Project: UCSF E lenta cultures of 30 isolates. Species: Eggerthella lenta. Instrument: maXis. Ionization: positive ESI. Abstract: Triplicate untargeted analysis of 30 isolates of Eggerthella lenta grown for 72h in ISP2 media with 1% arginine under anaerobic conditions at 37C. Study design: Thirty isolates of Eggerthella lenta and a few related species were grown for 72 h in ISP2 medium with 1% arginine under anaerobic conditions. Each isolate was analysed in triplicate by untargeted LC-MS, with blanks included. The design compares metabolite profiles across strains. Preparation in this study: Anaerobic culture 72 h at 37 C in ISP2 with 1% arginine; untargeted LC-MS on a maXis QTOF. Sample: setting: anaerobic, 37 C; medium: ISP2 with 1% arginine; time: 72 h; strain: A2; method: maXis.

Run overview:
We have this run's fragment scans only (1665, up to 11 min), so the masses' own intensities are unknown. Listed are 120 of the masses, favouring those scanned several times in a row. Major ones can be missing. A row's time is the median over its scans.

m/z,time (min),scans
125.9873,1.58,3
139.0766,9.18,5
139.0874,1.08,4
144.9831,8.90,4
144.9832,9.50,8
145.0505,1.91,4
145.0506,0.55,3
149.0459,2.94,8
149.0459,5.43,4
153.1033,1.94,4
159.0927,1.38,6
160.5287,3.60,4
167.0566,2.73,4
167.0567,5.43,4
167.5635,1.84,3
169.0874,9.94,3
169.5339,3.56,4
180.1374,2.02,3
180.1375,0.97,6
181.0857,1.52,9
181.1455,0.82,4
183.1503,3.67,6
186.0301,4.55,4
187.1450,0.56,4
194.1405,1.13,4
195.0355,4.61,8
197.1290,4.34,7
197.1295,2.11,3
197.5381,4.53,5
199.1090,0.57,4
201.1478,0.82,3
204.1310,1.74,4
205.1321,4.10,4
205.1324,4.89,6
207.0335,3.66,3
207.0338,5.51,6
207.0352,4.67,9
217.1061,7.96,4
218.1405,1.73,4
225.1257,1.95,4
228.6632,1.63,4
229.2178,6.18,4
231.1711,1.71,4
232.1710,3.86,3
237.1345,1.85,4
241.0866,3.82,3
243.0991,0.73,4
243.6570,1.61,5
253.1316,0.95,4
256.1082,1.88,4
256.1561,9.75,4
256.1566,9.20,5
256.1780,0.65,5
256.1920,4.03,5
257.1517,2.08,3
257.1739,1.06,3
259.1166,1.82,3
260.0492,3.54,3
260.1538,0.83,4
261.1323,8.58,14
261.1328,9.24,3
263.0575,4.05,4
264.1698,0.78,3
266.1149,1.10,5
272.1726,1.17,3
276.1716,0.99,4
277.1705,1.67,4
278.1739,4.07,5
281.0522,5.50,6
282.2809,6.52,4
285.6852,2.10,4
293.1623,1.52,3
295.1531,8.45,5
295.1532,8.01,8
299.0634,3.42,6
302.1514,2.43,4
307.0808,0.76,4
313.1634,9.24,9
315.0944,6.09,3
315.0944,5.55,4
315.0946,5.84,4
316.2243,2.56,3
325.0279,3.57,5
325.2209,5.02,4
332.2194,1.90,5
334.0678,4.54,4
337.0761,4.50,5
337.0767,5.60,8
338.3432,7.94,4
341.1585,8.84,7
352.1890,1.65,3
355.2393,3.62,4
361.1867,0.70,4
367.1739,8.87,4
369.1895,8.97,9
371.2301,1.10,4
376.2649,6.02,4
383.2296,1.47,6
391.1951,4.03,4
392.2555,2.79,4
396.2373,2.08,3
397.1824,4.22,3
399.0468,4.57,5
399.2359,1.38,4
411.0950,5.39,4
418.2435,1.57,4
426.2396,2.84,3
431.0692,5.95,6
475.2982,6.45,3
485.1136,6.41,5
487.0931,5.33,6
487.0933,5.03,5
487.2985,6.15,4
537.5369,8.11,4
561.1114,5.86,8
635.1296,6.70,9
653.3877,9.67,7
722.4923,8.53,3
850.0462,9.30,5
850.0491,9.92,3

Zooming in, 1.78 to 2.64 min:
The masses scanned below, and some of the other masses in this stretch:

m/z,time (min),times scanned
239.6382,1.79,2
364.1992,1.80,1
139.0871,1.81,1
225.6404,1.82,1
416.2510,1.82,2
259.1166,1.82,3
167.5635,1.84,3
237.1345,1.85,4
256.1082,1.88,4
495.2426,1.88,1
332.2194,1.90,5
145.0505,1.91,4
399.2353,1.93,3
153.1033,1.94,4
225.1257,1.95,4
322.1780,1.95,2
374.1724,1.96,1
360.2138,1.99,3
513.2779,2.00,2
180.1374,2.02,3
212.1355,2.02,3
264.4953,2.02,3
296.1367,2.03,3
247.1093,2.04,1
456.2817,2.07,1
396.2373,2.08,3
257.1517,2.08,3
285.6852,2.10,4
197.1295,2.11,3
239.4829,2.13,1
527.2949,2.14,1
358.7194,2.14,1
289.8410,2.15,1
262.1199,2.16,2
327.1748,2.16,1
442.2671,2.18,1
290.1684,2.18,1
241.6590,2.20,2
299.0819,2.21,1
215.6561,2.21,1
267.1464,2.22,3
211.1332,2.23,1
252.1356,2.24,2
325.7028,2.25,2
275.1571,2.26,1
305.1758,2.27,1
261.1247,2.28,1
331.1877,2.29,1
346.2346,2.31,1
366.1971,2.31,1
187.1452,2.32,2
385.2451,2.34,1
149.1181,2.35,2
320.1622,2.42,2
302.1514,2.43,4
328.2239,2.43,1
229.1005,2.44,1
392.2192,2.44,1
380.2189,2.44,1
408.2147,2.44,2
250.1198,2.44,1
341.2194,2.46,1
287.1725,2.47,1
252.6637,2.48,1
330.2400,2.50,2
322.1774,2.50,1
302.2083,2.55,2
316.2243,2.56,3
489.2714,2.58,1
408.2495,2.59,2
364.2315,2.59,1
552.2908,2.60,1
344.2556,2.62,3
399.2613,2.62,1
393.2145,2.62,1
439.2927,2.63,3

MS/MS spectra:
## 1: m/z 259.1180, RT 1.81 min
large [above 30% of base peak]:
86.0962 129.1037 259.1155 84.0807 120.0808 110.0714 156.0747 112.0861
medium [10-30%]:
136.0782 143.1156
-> By mass alone: 120.0808 C8H10N+, 86.0962 C5H12N+, 84.0807 C5H10N+.

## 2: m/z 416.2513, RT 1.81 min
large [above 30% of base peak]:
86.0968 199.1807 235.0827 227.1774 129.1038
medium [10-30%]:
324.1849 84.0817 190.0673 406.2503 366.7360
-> By mass alone: 86.0968 C5H12N+, 84.0817 C5H10N+.

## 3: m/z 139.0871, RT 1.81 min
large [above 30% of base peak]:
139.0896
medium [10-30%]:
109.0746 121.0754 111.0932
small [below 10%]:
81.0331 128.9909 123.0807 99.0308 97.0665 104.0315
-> Losses from the precursor: H2O to 121.0754, CO to 111.0932.

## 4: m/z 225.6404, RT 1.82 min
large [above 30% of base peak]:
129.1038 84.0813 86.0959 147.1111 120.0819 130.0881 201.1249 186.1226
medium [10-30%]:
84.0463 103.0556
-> No annotation.

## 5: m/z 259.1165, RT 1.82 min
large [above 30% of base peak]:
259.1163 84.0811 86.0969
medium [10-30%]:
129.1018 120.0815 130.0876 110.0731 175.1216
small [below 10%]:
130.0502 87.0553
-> By mass alone: 120.0815 C8H10N+, 87.0553 C3H7N2O+, 86.0969 C5H12N+, 84.0811 C5H10N+.

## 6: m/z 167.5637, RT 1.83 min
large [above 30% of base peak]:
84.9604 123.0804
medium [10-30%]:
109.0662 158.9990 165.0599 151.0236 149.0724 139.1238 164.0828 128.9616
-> No confident match or formula.

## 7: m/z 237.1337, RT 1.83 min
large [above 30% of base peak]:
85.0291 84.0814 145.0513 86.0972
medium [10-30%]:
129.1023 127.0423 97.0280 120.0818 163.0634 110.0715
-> By mass alone: 120.0818 C8H10N+, 86.0972 C5H12N+, 84.0814 C5H10N+.

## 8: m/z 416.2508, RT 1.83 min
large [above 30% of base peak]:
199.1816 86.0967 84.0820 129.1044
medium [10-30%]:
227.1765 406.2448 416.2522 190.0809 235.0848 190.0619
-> By mass alone: 86.0967 C5H12N+, 84.0820 C5H10N+.

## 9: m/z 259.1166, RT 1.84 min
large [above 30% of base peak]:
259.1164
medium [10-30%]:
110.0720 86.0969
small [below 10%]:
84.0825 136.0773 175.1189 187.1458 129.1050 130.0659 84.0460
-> By mass alone: 130.0659 C9H8N+, 86.0969 C5H12N+.

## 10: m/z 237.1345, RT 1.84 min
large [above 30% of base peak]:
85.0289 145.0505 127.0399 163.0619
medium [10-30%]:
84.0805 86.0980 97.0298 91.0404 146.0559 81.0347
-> By mass alone: 84.0805 C5H10N+.

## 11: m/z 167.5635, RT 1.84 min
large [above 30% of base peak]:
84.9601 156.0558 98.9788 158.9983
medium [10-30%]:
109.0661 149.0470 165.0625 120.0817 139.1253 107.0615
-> Unassigned.

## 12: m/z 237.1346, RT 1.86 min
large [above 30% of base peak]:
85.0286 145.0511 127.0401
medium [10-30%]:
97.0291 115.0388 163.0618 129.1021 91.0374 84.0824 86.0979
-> Not annotated.

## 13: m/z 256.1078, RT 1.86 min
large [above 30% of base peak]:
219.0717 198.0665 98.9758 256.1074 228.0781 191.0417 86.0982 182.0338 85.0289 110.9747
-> Best ion formula, uncertain: C14H14N3O2+. Possibly formed in the source. Some main peaks are unassigned, so the spectrum may be mixed.

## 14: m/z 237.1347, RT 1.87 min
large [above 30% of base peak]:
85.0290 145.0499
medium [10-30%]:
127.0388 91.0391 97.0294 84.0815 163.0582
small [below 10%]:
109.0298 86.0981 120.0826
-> By mass alone: 91.0391 C3H7O3+, 84.0815 C5H10N+.

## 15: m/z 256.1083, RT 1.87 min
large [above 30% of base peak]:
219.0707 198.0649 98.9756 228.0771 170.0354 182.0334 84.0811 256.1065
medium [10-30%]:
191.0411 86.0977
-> Best ion formula, uncertain: C14H14N3O2+. Possibly formed in the source.

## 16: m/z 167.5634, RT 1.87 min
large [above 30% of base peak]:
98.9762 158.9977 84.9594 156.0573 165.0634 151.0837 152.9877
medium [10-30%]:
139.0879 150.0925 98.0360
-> Unknown.

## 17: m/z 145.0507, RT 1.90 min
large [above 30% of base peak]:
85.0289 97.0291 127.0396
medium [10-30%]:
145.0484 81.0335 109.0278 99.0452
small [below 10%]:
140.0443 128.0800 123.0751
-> The ion is C6H9O4+.
Assigned peaks: 81.0335 C5H5O+; 85.0289 C4H5O2+; 97.0291 C5H5O2+; 99.0452 C5H7O2+; 109.0278 C6H5O2+; 127.0396 C6H7O3+; 145.0484 C6H9O4+ (precursor)

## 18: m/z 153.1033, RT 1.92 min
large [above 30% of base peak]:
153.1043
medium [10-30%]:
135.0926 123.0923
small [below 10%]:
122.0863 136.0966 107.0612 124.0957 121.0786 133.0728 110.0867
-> Ranked ion formulas (unconfirmed): C8H13N2O+, score 0.67. If C8H13N2O+: fragments: 135.0926 C8H11N2+, 123.0923 C7H11N2+, 107.0612 C6H7N2+. Losses from the precursor: H2O to 135.0926, CH2O to 123.0923, C2H6O to 107.0612.

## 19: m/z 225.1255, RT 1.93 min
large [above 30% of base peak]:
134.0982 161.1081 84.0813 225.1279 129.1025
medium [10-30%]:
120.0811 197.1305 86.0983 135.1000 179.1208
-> Losses from the precursor: CO to 197.1305, CH2O2 to 179.1208. By mass alone: 120.0811 C8H10N+, 84.0813 C5H10N+.

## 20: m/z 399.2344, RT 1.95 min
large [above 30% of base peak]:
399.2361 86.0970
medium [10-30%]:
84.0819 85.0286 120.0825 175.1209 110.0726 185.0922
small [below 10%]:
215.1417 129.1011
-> Best ion formula, uncertain: C17H31N6O5+.
Assigned peaks: 84.0819 C5H10N+; 85.0286 C4H5O2+; 86.0970 C5H12N+; 185.0922 C8H13N2O3+; 215.1417 C13H17N3+•; 399.2361 C17H31N6O5+ (precursor)

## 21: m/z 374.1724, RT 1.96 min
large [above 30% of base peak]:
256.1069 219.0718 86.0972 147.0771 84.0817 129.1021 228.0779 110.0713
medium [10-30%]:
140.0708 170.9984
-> By mass alone: 110.0713 C5H8N3+, 86.0972 C5H12N+, 84.0817 C5H10N+.

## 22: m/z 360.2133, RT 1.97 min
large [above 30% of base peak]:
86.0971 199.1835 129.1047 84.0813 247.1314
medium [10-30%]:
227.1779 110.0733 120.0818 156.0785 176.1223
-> Best ion formula, uncertain: C16H30N3O6+.
Assigned peaks: 84.0813 C5H10N+; 86.0971 C5H12N+; 120.0818 C8H10N+; 247.1314 C13H17N3O2+•
Possible structures for C16H29N3O6 [M+H]+ (probability): Leu-Leu-Asp, CC(C)CC(N)C(=O)NC(CC(C)C)C(=O)NC(CC(=O)O)C(=O)O: 0.14; Ile-Ile-Asp, CCC(C)C(N)C(=O)NC(C(=O)NC(CC(=O)O)C(=O)O)C(C)CC: 0.10; Leu-Ile-Asp, CCC(C)C(NC(=O)C(N)CC(C)C)C(=O)NC(CC(=O)O)C(=O)O: 0.08; Ile-Leu-Asp, CCC(C)C(N)C(=O)NC(CC(C)C)C(=O)NC(CC(=O)O)C(=O)O: 0.08; N-(tert-butoxycarbonyl)-isoleucyl-glutamine, CCC(C)C(NC(=O)OC(C)(C)C)C(=O)NC(CCC(N)=O)C(=O)O: 0.04; other: 0.56

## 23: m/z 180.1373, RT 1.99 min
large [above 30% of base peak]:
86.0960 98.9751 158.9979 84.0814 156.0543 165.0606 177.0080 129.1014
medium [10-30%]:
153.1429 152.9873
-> Best ion formula, uncertain: C11H18NO+. Possibly formed in the source. Some main peaks are unassigned, so the spectrum may be mixed.

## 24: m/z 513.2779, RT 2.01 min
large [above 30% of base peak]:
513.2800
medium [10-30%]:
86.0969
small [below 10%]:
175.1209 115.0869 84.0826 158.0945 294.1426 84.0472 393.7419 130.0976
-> By mass alone: 115.0869 C5H11N2O+, 86.0969 C5H12N+.

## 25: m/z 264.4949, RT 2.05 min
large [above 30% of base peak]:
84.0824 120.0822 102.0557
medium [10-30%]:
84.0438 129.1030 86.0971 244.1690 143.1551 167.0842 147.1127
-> No confident match or formula.

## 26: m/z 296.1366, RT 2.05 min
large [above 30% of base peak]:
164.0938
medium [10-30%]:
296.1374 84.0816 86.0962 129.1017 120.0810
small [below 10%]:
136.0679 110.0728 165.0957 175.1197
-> Tentatively N6,N6-Dimethyladenosine, CN(C)c1ncnc2c1ncn2C1OC(CO)C(O)C1O (C12H17N5O4, [M+H]+). Likely class: Purine nucleosides.
Assigned peaks: 84.0816 C5H10N+; 86.0962 C5H12N+; 120.0810 C8H10N+; 129.1017 C6H13N2O+; 164.0938 C7H10N5+; 175.1197 C6H15N4O2+; 296.1374 C12H18N5O4+ (precursor)
Possible structures for C12H17N5O4 [M+H]+ (probability): N6,N6-Dimethyladenosine, CN(C)c1ncnc2c1ncn2C1OC(CO)C(O)C1O: 0.62; other: 0.38

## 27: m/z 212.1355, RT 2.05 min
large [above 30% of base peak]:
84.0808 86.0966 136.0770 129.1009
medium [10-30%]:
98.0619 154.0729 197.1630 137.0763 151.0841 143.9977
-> By mass alone: 86.0966 C5H12N+, 84.0808 C5H10N+.

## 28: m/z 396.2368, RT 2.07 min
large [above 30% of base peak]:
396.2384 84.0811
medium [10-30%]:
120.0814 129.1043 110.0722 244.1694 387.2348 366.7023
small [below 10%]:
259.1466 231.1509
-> By mass alone: 120.0814 C8H10N+, 84.0811 C5H10N+.

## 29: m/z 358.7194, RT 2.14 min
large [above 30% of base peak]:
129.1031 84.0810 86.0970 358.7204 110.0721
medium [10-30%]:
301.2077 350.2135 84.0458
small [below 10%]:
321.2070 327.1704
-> By mass alone: 129.1031 C6H13N2O+, 86.0970 C5H12N+, 84.0810 C5H10N+.

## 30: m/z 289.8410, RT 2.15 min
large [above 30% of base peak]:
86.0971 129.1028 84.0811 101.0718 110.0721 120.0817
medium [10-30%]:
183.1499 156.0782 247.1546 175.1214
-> By mass alone: 86.0971 C5H12N+, 84.0811 C5H10N+.

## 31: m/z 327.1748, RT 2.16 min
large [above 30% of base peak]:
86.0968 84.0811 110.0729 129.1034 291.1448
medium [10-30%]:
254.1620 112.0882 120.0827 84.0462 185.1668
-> By mass alone: 129.1034 C6H13N2O+, 86.0968 C5H12N+, 84.0811 C5H10N+.

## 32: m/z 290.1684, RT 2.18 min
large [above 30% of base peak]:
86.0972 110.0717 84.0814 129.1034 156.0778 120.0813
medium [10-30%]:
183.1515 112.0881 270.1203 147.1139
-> Ranked ion formulas (unconfirmed): C16H21FN3O+, score 0.73; C14H25N3NaS+, score 0.27. The first would be C16H20FN3O as [M+H]+. If C16H21FN3O+: fragments: 129.1034 C6H13N2O+, 112.0881 C5H10N3+, 86.0972 C5H12N+, 84.0814 C5H10N+.

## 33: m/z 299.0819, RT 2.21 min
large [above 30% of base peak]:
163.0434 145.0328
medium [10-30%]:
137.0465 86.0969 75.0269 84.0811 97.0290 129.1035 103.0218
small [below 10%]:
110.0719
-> Formula C11H14N4O4S, ion [M+H]+. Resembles 5'-Methylthioinosine (c1(=O)nc[nH]c2c1ncn2C1OC(CSC)C(O)C1O) but not peak for peak; possibly an isomer.
Assigned peaks: 75.0269 C3H7S+; 97.0290 C5H5O2+; 103.0218 C4H7OS+; 137.0465 C5H5N4O+; 145.0328 C6H9O2S+; 163.0434 C6H11O3S+

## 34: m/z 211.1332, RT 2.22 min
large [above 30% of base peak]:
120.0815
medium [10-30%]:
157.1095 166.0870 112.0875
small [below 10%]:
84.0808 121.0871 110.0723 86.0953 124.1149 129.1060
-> Unassigned.

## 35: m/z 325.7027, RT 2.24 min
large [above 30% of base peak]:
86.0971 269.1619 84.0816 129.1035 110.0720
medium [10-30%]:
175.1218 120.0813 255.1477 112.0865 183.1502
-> By mass alone: 120.0813 C8H10N+, 112.0865 C5H10N3+, 86.0971 C5H12N+, 84.0816 C5H10N+.

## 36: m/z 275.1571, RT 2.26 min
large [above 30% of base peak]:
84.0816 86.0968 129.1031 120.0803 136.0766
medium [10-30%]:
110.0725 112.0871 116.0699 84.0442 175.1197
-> By mass alone: 120.0803 C8H10N+, 86.0968 C5H12N+, 84.0816 C5H10N+.

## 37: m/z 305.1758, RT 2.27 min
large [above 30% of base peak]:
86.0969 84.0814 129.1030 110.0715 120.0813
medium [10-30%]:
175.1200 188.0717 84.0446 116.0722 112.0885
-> By mass alone: 129.1030 C6H13N2O+, 120.0813 C8H10N+, 86.0969 C5H12N+, 84.0814 C5H10N+, 84.0446 C4H6NO+.

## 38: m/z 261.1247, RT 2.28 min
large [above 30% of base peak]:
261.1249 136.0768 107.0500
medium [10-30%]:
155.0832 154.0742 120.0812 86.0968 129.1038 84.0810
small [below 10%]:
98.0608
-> [M+H]+ of C14H16N2O3: cyclo(tyrosyl-prolyl), O=C1NC(Cc2ccc(O)cc2)C(=O)N2CCCC12, or an isomer much like it. Likely class: Carboxylic acids and derivatives.
Assigned peaks: 84.0810 C5H10N+; 86.0968 C5H12N+; 98.0608 C5H8NO+; 107.0500 C7H7O+; 120.0812 C8H10N+; 136.0768 C8H10NO+; 154.0742 C7H10N2O2+•; 261.1249 C14H17N2O3+ (precursor)

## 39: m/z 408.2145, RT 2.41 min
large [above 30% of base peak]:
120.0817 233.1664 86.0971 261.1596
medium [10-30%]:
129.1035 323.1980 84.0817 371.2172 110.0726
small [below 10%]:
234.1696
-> Ion C20H30N3O6+, likely [M+H]+ of C20H29N3O6; structure open.
Assigned peaks: 84.0817 C5H10N+; 86.0971 C5H12N+; 120.0817 C8H10N+; 129.1035 C6H13N2O+; 233.1664 C14H21N2O+; 261.1596 C15H21N2O2+; 323.1980 C17H27N2O4+
Possible structures for C20H29N3O6 [M+H]+ (probability): Leu-Phe-Glu, CC(C)CC(N)C(=O)NC(Cc1ccccc1)C(=O)NC(CCC(=O)O)C(=O)O: 0.28; Ile-Phe-Glu, CCC(C)C(N)C(=O)NC(Cc1ccccc1)C(=O)NC(CCC(=O)O)C(=O)O: 0.17; other: 0.55

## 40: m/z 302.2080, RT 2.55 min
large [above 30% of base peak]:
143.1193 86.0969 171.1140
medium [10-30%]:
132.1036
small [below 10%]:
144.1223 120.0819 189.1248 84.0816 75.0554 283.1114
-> The ion is C14H28N3O4+. This scan alone may not settle the call.

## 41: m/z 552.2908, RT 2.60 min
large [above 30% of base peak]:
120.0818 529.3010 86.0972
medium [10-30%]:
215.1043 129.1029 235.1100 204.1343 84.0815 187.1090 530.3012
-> By mass alone: 129.1029 C6H13N2O+, 120.0818 C8H10N+, 86.0972 C5H12N+, 84.0815 C5H10N+.

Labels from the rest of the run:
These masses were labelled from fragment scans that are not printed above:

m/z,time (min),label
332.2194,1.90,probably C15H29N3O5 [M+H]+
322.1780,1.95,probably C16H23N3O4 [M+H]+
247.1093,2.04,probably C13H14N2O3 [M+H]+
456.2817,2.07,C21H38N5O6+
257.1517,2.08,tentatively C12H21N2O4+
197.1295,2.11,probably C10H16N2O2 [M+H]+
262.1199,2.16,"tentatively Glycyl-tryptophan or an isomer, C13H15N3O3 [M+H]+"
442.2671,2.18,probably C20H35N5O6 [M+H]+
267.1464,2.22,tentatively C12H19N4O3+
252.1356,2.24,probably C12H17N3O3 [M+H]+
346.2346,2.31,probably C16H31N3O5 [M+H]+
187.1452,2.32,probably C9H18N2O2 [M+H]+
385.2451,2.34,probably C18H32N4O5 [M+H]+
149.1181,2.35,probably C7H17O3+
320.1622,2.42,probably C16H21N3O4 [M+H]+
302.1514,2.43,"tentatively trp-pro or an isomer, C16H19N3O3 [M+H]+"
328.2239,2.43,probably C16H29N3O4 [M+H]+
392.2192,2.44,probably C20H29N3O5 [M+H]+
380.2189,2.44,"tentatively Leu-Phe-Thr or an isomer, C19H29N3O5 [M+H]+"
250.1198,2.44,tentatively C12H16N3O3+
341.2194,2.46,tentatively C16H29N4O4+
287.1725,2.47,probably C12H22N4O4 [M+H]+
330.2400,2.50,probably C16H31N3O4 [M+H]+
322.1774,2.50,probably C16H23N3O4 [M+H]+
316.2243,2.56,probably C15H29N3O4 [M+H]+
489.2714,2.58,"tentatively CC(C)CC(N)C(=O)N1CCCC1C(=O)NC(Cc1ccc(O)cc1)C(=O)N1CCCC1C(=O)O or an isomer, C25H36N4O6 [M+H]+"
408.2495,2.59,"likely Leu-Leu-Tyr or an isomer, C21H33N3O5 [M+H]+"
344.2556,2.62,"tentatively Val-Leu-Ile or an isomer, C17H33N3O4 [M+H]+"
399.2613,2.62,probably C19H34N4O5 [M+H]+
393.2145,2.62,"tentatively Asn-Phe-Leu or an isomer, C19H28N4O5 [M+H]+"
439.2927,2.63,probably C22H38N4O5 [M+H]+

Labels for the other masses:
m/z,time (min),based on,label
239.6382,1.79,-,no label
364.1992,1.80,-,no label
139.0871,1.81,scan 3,no label
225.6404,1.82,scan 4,no label
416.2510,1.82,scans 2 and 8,no label
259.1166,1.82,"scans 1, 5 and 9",no label
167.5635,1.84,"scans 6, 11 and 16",no label
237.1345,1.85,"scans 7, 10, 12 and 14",no label
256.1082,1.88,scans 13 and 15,tentatively C14H14N3O2+ (the spectrum may be mixed)
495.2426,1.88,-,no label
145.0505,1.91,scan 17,C6H9O4+
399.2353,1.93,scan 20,tentatively C17H31N6O5+
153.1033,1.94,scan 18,no label
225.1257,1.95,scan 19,no label
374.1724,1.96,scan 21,no label
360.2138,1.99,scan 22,tentatively C16H30N3O6+
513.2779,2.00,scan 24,no label
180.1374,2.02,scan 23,tentatively C11H18NO+ (the spectrum may be mixed)
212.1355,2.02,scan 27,no label
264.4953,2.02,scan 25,no label
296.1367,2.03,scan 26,"tentatively N6,N6-Dimethyladenosine, C12H17N5O4 [M+H]+"
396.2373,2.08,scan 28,no label
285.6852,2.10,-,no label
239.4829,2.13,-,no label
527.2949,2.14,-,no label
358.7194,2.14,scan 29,no label
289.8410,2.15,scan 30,no label
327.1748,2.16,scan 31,no label
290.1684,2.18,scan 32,no label
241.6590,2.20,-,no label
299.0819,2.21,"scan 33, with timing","tentatively 5'-Methylthioinosine or an isomer, C11H14N4O4S [M+H]+, though it may just be [M+K]+ of the molecule that gives 261.1247 (cyclo(tyrosyl-prolyl) or an isomer)"
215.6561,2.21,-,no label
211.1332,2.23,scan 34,no label
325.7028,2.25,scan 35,no label
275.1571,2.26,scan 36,no label
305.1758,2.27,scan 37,no label
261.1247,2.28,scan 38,"cyclo(tyrosyl-prolyl) or an isomer, C14H16N2O3 [M+H]+"
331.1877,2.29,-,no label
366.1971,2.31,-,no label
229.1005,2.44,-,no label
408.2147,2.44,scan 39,probably C20H29N3O6 [M+H]+
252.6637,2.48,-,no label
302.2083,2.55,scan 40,probably C14H28N3O4+
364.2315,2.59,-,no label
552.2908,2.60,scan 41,no label